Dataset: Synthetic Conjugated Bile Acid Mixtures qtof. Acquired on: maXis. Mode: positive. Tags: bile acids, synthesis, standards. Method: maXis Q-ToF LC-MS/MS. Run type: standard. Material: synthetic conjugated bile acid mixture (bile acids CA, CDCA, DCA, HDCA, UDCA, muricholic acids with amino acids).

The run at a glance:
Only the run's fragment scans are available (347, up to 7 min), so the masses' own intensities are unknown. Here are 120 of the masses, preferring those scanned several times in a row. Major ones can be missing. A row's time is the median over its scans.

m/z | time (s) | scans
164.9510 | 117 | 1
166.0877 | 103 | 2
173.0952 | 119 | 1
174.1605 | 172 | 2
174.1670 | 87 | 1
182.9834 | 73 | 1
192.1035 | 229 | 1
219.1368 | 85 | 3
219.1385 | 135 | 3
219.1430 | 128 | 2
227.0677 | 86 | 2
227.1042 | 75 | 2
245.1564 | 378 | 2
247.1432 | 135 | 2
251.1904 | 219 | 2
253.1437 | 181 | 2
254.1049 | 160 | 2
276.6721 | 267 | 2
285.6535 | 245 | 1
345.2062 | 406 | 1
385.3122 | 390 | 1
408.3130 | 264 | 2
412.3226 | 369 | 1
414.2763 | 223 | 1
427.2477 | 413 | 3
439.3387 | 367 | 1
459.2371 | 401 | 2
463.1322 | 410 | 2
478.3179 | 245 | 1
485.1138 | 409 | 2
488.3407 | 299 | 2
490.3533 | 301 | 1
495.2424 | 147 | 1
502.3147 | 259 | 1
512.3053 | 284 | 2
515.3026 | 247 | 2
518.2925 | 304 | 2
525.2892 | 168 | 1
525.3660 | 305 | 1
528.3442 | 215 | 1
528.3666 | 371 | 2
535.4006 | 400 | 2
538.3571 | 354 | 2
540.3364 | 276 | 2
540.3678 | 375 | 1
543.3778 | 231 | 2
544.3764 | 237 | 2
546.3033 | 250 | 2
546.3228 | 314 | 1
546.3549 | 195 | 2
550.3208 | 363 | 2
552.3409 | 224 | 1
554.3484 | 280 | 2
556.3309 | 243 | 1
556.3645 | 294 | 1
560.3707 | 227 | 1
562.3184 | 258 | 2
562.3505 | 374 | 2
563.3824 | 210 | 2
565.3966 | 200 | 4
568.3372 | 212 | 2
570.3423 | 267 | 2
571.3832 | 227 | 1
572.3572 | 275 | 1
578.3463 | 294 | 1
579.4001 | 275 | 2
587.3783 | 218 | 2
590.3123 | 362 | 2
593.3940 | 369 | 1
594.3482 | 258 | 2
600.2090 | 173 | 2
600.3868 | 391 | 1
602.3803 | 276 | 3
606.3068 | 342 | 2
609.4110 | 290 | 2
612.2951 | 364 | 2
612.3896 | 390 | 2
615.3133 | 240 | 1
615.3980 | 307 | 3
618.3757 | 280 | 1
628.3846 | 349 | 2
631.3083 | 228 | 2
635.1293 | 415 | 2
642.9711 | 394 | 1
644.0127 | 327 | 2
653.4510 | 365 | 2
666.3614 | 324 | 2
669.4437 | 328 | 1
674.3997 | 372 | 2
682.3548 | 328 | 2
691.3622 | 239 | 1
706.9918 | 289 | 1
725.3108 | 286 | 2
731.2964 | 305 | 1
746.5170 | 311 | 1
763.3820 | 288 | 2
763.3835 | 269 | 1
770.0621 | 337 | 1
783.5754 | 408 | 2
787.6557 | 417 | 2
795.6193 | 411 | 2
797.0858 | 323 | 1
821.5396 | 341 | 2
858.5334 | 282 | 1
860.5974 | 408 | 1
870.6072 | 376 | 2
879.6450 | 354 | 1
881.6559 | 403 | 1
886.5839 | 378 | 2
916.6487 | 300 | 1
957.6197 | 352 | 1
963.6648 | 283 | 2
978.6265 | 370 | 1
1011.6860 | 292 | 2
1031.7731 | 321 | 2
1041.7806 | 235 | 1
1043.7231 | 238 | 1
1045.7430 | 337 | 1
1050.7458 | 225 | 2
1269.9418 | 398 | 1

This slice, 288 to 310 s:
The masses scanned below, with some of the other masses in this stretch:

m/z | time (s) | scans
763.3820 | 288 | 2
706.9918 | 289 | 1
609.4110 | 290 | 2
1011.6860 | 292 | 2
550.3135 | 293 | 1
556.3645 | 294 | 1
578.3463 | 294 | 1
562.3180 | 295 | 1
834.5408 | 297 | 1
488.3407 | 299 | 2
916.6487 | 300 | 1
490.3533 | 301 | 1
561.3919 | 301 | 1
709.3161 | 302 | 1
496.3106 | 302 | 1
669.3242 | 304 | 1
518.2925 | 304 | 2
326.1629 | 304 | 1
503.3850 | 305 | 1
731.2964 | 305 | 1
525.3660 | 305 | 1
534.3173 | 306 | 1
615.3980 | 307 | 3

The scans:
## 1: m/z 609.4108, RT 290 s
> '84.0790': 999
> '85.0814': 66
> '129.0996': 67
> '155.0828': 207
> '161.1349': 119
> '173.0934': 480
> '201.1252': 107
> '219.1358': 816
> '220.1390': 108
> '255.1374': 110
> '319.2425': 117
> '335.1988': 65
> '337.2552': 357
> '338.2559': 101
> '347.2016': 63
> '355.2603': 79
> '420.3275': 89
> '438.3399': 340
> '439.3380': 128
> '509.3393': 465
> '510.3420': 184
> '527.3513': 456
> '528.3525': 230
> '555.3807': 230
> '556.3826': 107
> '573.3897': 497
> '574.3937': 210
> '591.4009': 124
Likely formula C33H56N2O8 ([M+H]+, ion C33H57N2O8+).
Peak formulas, by exact mass: 155.0828 C7H11N2O2+; 161.1349 C12H17+; 173.0934 C7H13N2O3+; 201.1252 C9H17N2O3+; 219.1358 C9H19N2O4+; 335.1988 C18H27N2O4+; 347.2016 C19H27N2O4+; 355.2603 C19H35N2O4+; 439.3380 C21H47N2O7+ loss of C12H10O; 509.3393 C31H45N2O4+; 527.3513 C31H47N2O5+; 528.3525 C28H50NO8+ loss of C5H7N; 555.3807 C33H51N2O5+ loss of 3 H2O; 573.3897 C33H53N2O6+ loss of 2 H2O; 591.4009 C33H55N2O7+ loss of H2O

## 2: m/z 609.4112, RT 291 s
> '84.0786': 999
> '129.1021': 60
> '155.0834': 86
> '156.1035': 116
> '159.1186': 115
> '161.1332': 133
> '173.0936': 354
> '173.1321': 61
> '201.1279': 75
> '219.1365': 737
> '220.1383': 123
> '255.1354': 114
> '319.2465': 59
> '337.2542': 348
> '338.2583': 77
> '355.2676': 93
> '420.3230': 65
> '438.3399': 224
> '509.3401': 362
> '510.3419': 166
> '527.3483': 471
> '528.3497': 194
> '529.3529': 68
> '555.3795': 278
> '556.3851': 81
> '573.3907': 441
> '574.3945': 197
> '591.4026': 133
Likely formula C33H56N2O8 ([M+H]+, ion C33H57N2O8+). Class: Steroids and steroid derivatives.
Peak formulas, by exact mass: 129.1021 C6H13N2O+; 155.0834 C7H11N2O2+; 156.1035 C8H14NO2+; 159.1186 C12H15+; 161.1332 C12H17+; 173.0936 C7H13N2O3+; 173.1321 C13H17+; 201.1279 C14H17O+; 219.1365 C9H19N2O4+; 255.1354 C12H19N2O4+; 319.2465 C24H31+; 355.2676 C24H35O2+; 509.3401 C31H45N2O4+; 555.3795 C33H51N2O5+ loss of 3 H2O; 573.3907 C33H53N2O6+ loss of 2 H2O; 591.4026 C33H55N2O7+ loss of H2O

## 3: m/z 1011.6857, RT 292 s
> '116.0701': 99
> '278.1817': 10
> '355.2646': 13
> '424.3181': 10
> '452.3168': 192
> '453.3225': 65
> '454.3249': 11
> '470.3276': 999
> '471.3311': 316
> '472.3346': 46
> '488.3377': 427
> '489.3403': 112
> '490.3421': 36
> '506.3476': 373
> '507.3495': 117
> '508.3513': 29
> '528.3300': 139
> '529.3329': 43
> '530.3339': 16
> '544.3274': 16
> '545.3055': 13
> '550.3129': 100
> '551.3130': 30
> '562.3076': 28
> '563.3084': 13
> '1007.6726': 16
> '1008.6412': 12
Ion formula probably C58H95N2O12+. Class: Steroids and steroid derivatives.
Peak formulas, by exact mass: 116.0701 C5H10NO2+; 452.3168 C29H42NO3+; 470.3276 C29H44NO4+

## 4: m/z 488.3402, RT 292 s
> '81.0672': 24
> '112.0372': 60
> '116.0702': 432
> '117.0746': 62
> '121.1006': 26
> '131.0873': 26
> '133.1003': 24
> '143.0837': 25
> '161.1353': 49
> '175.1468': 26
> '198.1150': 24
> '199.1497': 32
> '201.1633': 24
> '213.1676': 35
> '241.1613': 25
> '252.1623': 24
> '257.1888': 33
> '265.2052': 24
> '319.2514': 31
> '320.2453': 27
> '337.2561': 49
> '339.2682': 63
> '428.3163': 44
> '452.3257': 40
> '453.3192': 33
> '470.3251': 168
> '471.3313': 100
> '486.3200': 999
Ion formula probably C29H46NO5+. A better scan would help confirm this.

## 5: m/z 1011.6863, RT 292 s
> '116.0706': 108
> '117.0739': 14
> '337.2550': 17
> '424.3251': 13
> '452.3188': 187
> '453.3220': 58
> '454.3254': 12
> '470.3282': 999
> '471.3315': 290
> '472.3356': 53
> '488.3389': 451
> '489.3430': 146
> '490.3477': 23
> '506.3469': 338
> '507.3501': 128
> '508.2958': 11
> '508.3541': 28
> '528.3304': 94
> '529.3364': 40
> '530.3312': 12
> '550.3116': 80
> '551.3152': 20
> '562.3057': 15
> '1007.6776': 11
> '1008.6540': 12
Ion formula probably C58H95N2O12+. Class: Steroids and steroid derivatives.
Peak formulas, by exact mass: 116.0706 C5H10NO2+; 452.3188 C29H42NO3+; 470.3282 C29H44NO4+

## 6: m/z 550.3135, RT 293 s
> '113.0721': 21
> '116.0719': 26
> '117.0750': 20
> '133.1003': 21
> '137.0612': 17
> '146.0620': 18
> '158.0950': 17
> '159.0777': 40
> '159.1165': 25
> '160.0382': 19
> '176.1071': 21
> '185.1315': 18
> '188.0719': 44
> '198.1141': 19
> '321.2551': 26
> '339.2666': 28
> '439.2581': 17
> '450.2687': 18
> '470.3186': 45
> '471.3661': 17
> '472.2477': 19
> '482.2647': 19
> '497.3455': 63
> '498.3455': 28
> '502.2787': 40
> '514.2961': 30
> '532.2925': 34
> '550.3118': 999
Neutral losses: 2 H2O to 514.2961. Small ions: 116.0719 C5H10NO2+, 113.0721 C5H9N2O+.

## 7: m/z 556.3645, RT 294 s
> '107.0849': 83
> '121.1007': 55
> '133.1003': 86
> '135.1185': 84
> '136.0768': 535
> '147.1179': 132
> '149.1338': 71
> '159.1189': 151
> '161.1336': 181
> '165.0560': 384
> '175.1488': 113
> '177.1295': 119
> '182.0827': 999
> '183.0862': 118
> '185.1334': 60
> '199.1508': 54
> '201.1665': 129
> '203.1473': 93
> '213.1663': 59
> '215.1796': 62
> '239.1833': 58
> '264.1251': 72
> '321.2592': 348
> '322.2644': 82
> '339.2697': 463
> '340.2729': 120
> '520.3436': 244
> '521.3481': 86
[M+H]+ of C33H49NO6: Tyr-DCA, CC(CCC(=O)NC(Cc1ccc(O)cc1)C(=O)O)C1CCC2C3CCC4CC(O)CCC4(C)C3CC(O)C12C, or an isomer much like it. Class: Steroids and steroid derivatives.
Chance of each structure for C33H49NO6 [M+H]+: 43% Tyr-DCA, CC(CCC(=O)NC(Cc1ccc(O)cc1)C(=O)O)C1CCC2C3CCC4CC(O)CCC4(C)C3CC(O)C12C; 8% Tyr-CDCA, CC(CCC(=O)NC(Cc1ccc(O)cc1)C(=O)O)C1CCC2C3C(O)CC4CC(O)CCC4(C)C3CCC12C; 49% not listed
Peak formulas, by exact mass: 107.0849 C8H11+; 121.1007 C9H13+; 135.1185 C10H15+; 136.0768 C8H10NO+; 147.1179 C11H15+; 149.1338 C11H17+; 159.1189 C12H15+; 161.1336 C12H17+; 165.0560 C9H9O3+; 175.1488 C13H19+; 177.1295 C12H17O+; 182.0827 C9H12NO3+; 185.1334 C14H17+; 199.1508 C15H19+; 201.1665 C15H21+; 213.1663 C16H21+; 215.1796 C16H23+; 264.1251 C14H18NO4+; 321.2592 C24H33+; 520.3436 C33H46NO4+ loss of 2 H2O

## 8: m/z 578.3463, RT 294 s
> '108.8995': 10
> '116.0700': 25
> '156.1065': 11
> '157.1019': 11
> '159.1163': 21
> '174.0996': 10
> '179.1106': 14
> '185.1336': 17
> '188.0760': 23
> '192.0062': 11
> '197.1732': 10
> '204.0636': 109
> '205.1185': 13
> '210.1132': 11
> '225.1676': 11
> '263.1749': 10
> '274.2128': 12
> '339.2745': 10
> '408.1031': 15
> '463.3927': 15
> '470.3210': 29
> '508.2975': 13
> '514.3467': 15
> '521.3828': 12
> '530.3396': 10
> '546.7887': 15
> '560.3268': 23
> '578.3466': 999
Comes out with scan 7, and the two masses fit one molecule, C33H49NO6, as [M+H]+ there and [M+Na]+ here. Without that clue: [M+Na]+ of C33H49NO6; probably Tyr-CDCA, CC(CCC(=O)NC(Cc1ccc(O)cc1)C(=O)O)C1CCC2C3C(O)CC4CC(O)CCC4(C)C3CCC12C or a near isomer. Class: Steroids and steroid derivatives. A better scan would help confirm this.
Chance of each structure for C33H49NO6 [M+Na]+: 12% Tyr-CDCA, CC(CCC(=O)NC(Cc1ccc(O)cc1)C(=O)O)C1CCC2C3C(O)CC4CC(O)CCC4(C)C3CCC12C; 5% Tyr-HDCA, CC(CCC(=O)NC(Cc1ccc(O)cc1)C(=O)O)C1CCC2C3CC(O)C4CC(O)CCC4(C)C3CCC12C (in silico); 83% not listed
Peak formulas, by exact mass: 116.0700 C5H10NO2+; 157.1019 C12H13+; 185.1336 C14H17+; 204.0636 C9H11NNaO3+; 578.3466 C33H49NNaO6+ (precursor)

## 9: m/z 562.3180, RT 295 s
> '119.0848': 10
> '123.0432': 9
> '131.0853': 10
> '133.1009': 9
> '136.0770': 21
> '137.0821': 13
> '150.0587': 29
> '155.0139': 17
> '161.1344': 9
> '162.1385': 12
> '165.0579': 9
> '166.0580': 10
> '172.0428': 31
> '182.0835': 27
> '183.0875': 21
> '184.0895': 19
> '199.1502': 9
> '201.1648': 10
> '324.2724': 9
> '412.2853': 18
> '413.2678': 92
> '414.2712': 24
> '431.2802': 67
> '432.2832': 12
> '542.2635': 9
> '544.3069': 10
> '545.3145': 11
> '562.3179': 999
Ion formula probably C29H49NNaO6S+. Class: Steroids and steroid derivatives.
Peak formulas, by exact mass: 123.0432 C5H8NaO2+; 136.0770 C8H10NO+; 137.0821 C5H13O4+; 150.0587 C5H12NO2S+; 161.1344 C12H17+; 165.0579 C6H13O3S+; 182.0835 C9H12NO3+; 183.0875 C6H15O6+; 199.1502 C15H19+; 201.1648 C15H21+; 544.3069 C29H47NNaO5S+ loss of H2O; 562.3179 C29H49NNaO6S+ (precursor)

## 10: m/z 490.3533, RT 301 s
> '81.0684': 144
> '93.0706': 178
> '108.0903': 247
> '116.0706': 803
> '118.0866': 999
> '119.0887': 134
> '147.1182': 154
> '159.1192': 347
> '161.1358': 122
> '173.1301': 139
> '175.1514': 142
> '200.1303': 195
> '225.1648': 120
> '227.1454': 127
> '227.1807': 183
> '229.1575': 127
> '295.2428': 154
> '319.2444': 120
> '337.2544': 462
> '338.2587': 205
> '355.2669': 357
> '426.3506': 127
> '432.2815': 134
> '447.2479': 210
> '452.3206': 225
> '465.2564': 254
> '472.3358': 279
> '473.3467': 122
The ion is C29H48NO5+.

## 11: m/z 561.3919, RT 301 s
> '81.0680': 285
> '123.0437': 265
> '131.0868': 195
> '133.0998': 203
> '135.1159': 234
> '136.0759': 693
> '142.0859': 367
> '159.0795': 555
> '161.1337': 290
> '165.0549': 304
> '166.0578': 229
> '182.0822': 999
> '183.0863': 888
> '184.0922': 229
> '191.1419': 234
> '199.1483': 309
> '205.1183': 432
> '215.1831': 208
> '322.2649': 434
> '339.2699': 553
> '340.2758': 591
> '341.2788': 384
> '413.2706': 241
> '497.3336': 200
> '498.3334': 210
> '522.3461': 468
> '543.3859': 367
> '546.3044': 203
Ion formula probably C32H53N2O6+. A better scan would help confirm this.
Peak formulas, by exact mass: 123.0437 C7H7O2+; 131.0868 C10H11+; 136.0759 C8H10NO+; 142.0859 C7H12NO2+; 161.1337 C12H17+; 165.0549 C9H9O3+; 182.0822 C9H12NO3+; 183.0863 C6H15O6+; 191.1419 C8H19N2O3+; 199.1483 C15H19+; 205.1183 C8H17N2O4+; 341.2788 C19H37N2O3+; 497.3336 C31H45O5+; 543.3859 C32H51N2O5+ loss of H2O

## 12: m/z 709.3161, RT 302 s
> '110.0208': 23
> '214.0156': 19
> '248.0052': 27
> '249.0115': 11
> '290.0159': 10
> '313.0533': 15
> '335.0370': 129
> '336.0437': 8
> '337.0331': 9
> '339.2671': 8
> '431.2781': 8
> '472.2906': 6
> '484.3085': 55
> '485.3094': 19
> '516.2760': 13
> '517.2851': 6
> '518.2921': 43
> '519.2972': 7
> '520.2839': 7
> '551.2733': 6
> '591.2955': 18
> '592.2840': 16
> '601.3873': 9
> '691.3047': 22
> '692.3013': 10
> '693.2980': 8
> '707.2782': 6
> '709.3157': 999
Neutral losses: H2O to 691.3047. Formula candidates: C32H50N2NaO14+ 0.49; C41H45N2O9+ 0.20; C29H49N4O16+ 0.18.

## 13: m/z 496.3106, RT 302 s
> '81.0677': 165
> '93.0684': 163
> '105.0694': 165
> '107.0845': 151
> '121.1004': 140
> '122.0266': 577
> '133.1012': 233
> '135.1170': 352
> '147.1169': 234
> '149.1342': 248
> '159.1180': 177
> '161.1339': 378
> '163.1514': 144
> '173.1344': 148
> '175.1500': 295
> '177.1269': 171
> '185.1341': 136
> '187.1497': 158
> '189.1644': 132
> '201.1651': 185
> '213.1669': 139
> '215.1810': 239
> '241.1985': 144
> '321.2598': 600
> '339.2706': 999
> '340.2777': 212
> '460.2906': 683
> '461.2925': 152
[M+H]+ of C27H45NO5S; a weak lead is Cys-UDCA, CC(CCC(=O)NC(CS)C(=O)O)C1CCC2C3C(O)CC4CC(O)CCC4(C)C3CCC12C or something close to it. Class: Steroids and steroid derivatives.
Peak formulas, by exact mass: 105.0694 C8H9+; 121.1004 C9H13+; 122.0266 C3H8NO2S+; 133.1012 C10H13+; 135.1170 C10H15+; 147.1169 C11H15+; 149.1342 C11H17+; 159.1180 C12H15+; 161.1339 C12H17+; 173.1344 C13H17+; 175.1500 C13H19+; 177.1269 C12H17O+; 185.1341 C14H17+; 187.1497 C14H19+; 189.1644 C14H21+; 201.1651 C15H21+; 215.1810 C16H23+; 321.2598 C24H33+; 460.2906 C27H42NO3S+ loss of 2 H2O

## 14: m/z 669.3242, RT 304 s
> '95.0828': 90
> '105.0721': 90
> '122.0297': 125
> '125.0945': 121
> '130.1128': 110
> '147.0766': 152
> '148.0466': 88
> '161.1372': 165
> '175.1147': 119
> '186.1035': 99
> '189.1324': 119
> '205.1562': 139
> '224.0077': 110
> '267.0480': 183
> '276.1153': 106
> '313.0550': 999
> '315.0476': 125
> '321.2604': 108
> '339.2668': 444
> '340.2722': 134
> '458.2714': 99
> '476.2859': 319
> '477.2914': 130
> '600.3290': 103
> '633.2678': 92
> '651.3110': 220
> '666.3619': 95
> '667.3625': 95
Small ions: 147.0766 C5H11N2O3+. Formula candidates: C30H50N6O7PS+ 0.21.

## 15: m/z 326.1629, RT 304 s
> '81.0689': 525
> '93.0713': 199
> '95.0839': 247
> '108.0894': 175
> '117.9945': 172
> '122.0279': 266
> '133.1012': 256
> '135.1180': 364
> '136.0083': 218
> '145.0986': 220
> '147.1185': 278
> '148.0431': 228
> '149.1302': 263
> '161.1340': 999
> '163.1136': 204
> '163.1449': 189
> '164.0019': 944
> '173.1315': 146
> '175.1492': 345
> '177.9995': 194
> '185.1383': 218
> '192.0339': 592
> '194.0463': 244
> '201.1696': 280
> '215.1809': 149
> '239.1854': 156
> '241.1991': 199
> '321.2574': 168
Small ions: 161.1340 C12H17+, 147.1185 C11H15+, 135.1180 C10H15+, 93.0713 C7H9+.

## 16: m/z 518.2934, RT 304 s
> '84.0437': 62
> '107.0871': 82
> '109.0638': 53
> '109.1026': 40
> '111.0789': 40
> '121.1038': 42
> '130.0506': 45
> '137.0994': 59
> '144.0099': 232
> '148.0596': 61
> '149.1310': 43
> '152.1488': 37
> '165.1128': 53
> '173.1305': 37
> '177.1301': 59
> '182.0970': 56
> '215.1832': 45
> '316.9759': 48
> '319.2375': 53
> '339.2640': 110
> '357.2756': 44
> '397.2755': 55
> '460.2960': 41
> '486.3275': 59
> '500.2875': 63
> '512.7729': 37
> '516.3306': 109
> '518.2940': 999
Comes out with scan 13, and together they fit one molecule, C27H45NO5S, as [M+H]+ there and [M+Na]+ here. The ion is then C27H45NNaO5S+.
Peak formulas, by exact mass: 107.0871 C8H11+; 109.0638 C5H10NaO+; 109.1026 C8H13+; 111.0789 C5H12NaO+; 130.0506 C5H8NO3+; 165.1128 C7H17O4+; 177.1301 C12H17O+; 215.1832 C13H27S+; 357.2756 C22H38NaO2+ loss of C5H7NO3S; 500.2875 C27H43NNaO4S+ loss of H2O; 518.2940 C27H45NNaO5S+ (precursor)

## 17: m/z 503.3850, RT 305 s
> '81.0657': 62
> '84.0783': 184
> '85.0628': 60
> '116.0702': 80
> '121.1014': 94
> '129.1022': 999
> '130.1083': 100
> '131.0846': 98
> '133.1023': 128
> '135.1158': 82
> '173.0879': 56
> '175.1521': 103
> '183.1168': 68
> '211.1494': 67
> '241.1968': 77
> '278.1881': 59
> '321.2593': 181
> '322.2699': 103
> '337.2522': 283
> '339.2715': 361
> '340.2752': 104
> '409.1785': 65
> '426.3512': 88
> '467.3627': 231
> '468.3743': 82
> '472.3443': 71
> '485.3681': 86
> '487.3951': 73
Ion formula probably C30H51N2O4+. Class: Steroids and steroid derivatives.
Chance of each structure for C30H50N2O4 [M+H]+: 7% CC(=O)N1CCN(C(=O)CCC(C)C2CCC3C4C(O)CC5CC(O)CCC5(C)C4CCC23C)CC1; 4% CC(CCC(=O)N1CCC(C(N)=O)CC1)C1CCC2C3C(O)CC4CC(O)CCC4(C)C3CCC12C; 89% not listed
Peak formulas, by exact mass: 116.0702 C5H10NO2+; 121.1014 C9H13+; 129.1022 C6H13N2O+; 133.1023 C10H13+; 183.1168 C14H15+; 211.1494 C16H19+; 241.1968 C18H25+; 337.2522 C19H33N2O3+ loss of C11H18O; 467.3627 C30H47N2O2+ loss of 2 H2O; 472.3443 C29H46NO4+ loss of CH5N

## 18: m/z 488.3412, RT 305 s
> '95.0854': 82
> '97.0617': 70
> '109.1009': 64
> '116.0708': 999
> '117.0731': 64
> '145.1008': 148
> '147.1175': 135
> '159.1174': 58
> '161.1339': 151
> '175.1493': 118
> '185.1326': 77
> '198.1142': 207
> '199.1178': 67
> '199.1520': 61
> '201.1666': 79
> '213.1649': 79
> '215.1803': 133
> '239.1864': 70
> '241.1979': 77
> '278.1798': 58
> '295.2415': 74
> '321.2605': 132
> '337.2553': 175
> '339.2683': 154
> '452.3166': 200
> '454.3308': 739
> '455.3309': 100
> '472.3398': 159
Ion formula probably C29H46NO5+. Class: Steroids and steroid derivatives.
Peak formulas, by exact mass: 95.0854 C7H11+; 109.1009 C8H13+; 116.0708 C5H10NO2+; 145.1008 C11H13+; 147.1175 C11H15+; 159.1174 C12H15+; 161.1339 C12H17+; 175.1493 C13H19+; 185.1326 C14H17+; 198.1142 C10H16NO3+; 201.1666 C15H21+; 213.1649 C16H21+; 215.1803 C16H23+; 241.1979 C18H25+; 295.2415 C22H31+ loss of C7H15NO5; 321.2605 C24H33+ loss of C5H13NO5; 337.2553 C24H33O+ loss of C5H13NO4; 452.3166 C29H42NO3+ loss of 2 H2O

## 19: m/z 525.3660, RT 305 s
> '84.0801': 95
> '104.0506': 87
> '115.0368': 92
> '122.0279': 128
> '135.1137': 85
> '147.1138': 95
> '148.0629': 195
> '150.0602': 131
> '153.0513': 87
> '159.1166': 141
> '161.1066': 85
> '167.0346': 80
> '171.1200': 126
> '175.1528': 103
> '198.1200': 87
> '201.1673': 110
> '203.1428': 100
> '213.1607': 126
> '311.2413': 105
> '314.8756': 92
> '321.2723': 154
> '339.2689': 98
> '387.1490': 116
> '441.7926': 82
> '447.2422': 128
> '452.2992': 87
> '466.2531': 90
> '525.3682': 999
Ion formula probably C30H50N2NaO4+. This ion alone may not settle the call.
Peak formulas, by exact mass: 84.0801 C5H10N+; 104.0506 C7H6N+; 115.0368 C3H8NaO3+; 161.1066 C8H14N2Na+; 167.0346 C8H7O4+; 311.2413 C22H31O+; 525.3682 C30H50N2NaO4+ (precursor)

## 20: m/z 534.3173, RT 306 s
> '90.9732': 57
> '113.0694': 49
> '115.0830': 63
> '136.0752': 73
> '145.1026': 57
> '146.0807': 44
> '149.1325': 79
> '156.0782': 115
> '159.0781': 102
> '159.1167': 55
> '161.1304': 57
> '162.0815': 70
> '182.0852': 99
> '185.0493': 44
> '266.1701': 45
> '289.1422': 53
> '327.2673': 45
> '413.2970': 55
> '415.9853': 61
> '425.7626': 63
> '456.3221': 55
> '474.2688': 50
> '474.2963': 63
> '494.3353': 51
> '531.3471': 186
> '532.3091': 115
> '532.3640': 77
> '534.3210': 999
Neutral losses: C2H4O2 to 474.2963. Small ions: 146.0807 C6H12NO3+, 145.1026 C11H13+.

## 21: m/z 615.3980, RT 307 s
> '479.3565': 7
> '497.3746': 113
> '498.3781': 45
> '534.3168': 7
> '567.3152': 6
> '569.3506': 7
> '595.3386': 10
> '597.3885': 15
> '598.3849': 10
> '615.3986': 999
Ion formula probably C33H56N2NaO7+.
Peak formulas, by exact mass: 569.3506 C32H50NaO7+ loss of CH6N2; 597.3885 C33H54N2NaO6+ loss of H2O; 615.3986 C33H56N2NaO7+ (precursor)

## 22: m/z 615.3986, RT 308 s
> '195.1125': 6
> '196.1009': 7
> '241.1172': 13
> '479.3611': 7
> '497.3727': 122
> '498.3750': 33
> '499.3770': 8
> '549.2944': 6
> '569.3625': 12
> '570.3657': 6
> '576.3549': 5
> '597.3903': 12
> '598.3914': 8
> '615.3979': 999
Ion formula probably C33H56N2NaO7+.
Peak formulas, by exact mass: 241.1172 C9H18N2NaO4+; 569.3625 C31H50N2NaO6+ loss of C2H6O; 597.3903 C33H54N2NaO6+ loss of H2O; 615.3979 C33H56N2NaO7+ (precursor)

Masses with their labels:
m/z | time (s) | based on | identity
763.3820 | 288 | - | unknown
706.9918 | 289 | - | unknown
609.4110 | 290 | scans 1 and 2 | probably C33H56N2O8 [M+H]+
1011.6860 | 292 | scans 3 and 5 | tentatively C58H95N2O12+
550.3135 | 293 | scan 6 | unknown
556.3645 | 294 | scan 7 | Tyr-DCA or an isomer, C33H49NO6 [M+H]+
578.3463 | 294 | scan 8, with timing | likely Tyr-CDCA or an isomer, C33H49NO6 [M+Na]+, though it may just be [M+Na]+ of the molecule that gives 556.3645 (Tyr-DCA or an isomer)
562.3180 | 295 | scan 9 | tentatively C29H49NNaO6S+
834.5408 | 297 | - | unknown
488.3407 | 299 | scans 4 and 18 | tentatively C29H46NO5+
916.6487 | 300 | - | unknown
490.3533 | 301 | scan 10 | probably C29H48NO5+
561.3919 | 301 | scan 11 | tentatively C32H53N2O6+
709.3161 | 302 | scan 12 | unknown
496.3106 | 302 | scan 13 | tentatively Cys-UDCA or an isomer, C27H45NO5S [M+H]+
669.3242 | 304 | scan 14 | unknown
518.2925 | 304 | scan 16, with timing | probably [M+Na]+ of the molecule that gives 496.3106 (tentatively Cys-UDCA or an isomer)
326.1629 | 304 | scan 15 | unknown
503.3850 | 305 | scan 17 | tentatively C30H51N2O4+
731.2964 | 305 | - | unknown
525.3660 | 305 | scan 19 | tentatively C30H50N2NaO4+
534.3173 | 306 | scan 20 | unknown
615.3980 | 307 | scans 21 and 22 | tentatively C33H56N2NaO7+

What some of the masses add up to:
- At 302 s, 2 masses probably come from one molecule, tentatively Cys-UDCA or an isomer (C27H45NO5S): 496.3106 [M+H]+ and 518.2925 [M+Na]+.